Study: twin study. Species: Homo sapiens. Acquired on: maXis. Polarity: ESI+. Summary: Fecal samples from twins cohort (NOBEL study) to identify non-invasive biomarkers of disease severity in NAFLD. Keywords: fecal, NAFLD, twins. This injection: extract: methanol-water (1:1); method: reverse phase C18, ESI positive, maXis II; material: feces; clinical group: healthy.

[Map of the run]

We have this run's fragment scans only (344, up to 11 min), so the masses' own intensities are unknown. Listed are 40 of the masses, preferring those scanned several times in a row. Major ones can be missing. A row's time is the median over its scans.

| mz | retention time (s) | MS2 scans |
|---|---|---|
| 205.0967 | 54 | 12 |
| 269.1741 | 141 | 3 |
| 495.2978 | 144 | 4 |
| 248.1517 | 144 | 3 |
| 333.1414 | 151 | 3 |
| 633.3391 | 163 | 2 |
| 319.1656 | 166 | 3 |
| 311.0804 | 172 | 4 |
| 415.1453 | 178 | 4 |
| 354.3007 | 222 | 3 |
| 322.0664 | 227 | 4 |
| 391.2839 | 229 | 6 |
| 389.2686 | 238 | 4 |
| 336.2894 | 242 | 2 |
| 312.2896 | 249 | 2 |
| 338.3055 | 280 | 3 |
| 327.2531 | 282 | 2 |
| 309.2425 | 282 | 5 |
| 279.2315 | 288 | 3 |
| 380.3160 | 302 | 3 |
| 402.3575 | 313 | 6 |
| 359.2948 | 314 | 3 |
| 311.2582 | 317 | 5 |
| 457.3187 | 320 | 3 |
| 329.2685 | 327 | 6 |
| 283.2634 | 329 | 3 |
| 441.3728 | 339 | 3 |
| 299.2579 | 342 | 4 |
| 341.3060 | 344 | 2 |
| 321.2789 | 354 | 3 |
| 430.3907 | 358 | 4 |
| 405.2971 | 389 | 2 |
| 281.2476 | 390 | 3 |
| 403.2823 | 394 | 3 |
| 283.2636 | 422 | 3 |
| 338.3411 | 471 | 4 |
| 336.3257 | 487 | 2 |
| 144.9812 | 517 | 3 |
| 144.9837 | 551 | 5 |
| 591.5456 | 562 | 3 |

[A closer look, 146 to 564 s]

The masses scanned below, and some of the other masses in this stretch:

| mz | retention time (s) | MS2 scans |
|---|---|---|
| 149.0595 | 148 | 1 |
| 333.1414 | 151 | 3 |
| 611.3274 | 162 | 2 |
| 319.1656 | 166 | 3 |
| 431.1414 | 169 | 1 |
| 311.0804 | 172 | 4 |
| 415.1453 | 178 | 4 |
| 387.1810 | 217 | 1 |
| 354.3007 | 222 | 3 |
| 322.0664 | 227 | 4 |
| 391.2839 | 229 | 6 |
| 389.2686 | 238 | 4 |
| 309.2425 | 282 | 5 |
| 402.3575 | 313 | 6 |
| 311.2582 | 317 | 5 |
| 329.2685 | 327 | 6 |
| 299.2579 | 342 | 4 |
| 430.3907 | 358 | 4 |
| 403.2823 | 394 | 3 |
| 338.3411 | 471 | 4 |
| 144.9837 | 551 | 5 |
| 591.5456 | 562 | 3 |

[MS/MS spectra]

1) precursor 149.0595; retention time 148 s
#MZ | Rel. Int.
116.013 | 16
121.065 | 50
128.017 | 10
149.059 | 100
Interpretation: Likely formula C9H8O2 ([M+H]+, ion C9H9O2+).
Peaks:
121.065 C8H9O+ (loss of CO)
149.059 C9H9O2+ (precursor)

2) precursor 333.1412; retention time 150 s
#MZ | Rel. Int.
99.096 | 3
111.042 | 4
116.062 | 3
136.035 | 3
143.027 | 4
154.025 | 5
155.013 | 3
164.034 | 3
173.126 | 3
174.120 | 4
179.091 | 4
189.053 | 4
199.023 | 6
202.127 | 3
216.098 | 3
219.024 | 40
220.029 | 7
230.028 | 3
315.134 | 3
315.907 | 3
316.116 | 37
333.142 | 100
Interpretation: [M+H]+ of C15H19F3N2O3, probably Flecainide meta-O-dealkylated, O=C(NCC1CCCCN1)c1cc(O)ccc1OCC(F)(F)F. Class: Benzene and substituted derivatives.
Peaks:
111.042 C4H6F3+
164.034 C8H6NO3+
199.023 C9H4F3NO+•
216.098 C11H13F3N+
219.024 C9H6F3O3+
316.116 C15H17F3NO3+ (loss of NH3)
333.142 C15H20F3N2O3+ (precursor)
Ranked candidates for C15H19F3N2O3 [M+H]+:
Flecainide meta-O-dealkylated, O=C(NCC1CCCCN1)c1cc(O)ccc1OCC(F)(F)F 82%
something else 18%

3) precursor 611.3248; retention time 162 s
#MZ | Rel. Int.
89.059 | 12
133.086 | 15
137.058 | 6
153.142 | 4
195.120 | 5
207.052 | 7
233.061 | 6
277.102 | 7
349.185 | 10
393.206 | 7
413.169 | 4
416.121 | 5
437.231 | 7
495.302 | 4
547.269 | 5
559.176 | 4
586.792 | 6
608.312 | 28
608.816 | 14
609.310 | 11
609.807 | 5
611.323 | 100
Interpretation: Small ions: 133.086 C6H13O3+, 89.059 C4H9O2+. Often a marker: 133.086 (polyethylene glycol unit), 89.059 (polyethylene glycol unit); isomers are possible.

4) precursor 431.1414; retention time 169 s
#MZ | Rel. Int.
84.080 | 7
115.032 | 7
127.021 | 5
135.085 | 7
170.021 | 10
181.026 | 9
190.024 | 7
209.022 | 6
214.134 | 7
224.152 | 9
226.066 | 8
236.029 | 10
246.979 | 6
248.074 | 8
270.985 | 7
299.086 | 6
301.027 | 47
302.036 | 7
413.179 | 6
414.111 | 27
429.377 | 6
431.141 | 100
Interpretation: Small ions: 84.080 C5H10N+.

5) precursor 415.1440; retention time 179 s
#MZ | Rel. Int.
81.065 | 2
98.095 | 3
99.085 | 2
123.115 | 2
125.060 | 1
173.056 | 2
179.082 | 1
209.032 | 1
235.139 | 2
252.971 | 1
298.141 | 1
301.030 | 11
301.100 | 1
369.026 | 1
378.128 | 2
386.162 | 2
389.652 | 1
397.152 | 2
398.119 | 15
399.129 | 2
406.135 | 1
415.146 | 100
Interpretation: [M+H]+ of C17H20F6N2O3; best candidate, uncertain: flecainide, O=C(NCC1CCCCN1)c1cc(OCC(F)(F)F)ccc1OCC(F)(F)F. Class: Benzene and substituted derivatives.
Peaks:
125.060 C4H10FO3+
173.056 C9H8F3+
209.032 C10H4F3N2+
301.030 C11H7F6O3+
398.119 C17H18F6NO3+ (loss of NH3)
415.146 C17H21F6N2O3+ (precursor)
Ranked candidates for C17H20F6N2O3 [M+H]+:
flecainide, O=C(NCC1CCCCN1)c1cc(OCC(F)(F)F)ccc1OCC(F)(F)F 56%
O=C(NCC1CCCCN1)c1cc(OCC(F)(F)F)cc(OCC(F)(F)F)c1 4%
O=C(NCC1CCCCN1)c1ccc(OCC(F)(F)F)c(OCC(F)(F)F)c1 4%
something else 36%

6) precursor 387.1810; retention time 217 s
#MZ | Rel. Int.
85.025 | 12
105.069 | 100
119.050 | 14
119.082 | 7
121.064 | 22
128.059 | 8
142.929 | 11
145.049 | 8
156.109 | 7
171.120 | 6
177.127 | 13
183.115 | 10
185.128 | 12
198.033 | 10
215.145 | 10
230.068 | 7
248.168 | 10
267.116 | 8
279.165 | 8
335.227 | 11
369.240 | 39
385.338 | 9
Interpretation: Likely formula C22H26O6 ([M+H]+, ion C22H27O6+).
Peaks:
105.069 C8H9+
121.064 C8H9O+
145.049 C6H9O4+
177.127 C12H17O+
183.115 C14H15+
267.116 C21H15+
Ranked candidates for C22H26O6 [M+H]+:
Cc1ccc(C2OC3COC(c4ccc(C)cc4)OC3C(C(O)CO)O2)cc1 39%
Cc1cccc(C2OC3COC(c4cccc(C)c4)OC3C(C(O)CO)O2)c1 10%
Cc1ccc(C2OC3COC(c4ccccc4C)OC3C(C(O)CO)O2)cc1 5%
Cc1ccccc1C1OC2COC(c3ccccc3C)OC2C(C(O)CO)O1 5%
something else 41%

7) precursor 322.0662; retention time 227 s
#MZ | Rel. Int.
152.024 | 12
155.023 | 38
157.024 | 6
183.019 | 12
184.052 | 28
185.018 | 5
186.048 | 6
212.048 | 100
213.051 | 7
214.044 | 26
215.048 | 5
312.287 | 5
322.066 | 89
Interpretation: [M+H]+ of C16H16ClNO2S, probably Clopidogrel, COC(=O)C(c1ccccc1Cl)N1CCc2sccc2C1. A better scan would help confirm this.
Peaks:
184.052 C9H11ClNO+
185.018 C9H10ClS+
212.048 C10H11ClNO2+
214.044 C10H13ClNS+
322.066 C16H17ClNO2S+ (precursor)
Ranked candidates for C16H16ClNO2S [M+H]+:
Clopidogrel, COC(=O)C(c1ccccc1Cl)N1CCc2sccc2C1 74%
COC(=O)C(c1ccccc1Cl)N1CCc2ccsc2C1 12%
something else 14%

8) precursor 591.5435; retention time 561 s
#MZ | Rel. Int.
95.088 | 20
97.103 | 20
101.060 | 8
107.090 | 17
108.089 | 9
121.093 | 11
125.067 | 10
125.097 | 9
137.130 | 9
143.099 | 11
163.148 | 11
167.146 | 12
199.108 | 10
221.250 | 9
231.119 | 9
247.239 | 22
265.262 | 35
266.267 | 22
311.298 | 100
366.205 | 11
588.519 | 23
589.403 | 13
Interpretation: Small ions: 163.148 C12H19+, 101.060 C5H9O2+.

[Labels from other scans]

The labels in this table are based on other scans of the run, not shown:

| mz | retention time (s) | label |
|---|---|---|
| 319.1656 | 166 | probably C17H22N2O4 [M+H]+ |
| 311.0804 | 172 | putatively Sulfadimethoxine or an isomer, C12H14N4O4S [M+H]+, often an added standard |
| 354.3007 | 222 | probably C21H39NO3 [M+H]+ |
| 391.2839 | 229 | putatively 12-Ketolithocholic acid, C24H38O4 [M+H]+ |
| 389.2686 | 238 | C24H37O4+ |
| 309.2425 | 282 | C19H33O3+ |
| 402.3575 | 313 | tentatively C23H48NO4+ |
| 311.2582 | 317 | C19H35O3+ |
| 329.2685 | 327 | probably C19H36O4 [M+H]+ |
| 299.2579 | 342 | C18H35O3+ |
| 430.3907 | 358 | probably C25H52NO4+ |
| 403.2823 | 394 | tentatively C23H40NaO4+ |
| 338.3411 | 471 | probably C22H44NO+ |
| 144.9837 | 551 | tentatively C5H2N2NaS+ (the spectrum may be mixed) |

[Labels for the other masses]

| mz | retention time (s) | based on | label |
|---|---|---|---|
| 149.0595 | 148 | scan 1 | probably C9H8O2 [M+H]+ |
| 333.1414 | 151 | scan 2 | likely Flecainide meta-O-dealkylated, C15H19F3N2O3 [M+H]+ |
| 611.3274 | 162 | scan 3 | unknown |
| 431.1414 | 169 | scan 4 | unknown |
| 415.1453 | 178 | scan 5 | tentatively flecainide, C17H20F6N2O3 [M+H]+ |
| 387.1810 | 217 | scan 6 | probably C22H26O6 [M+H]+ |
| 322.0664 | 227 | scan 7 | likely Clopidogrel, C16H16ClNO2S [M+H]+ |
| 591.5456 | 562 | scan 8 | unknown |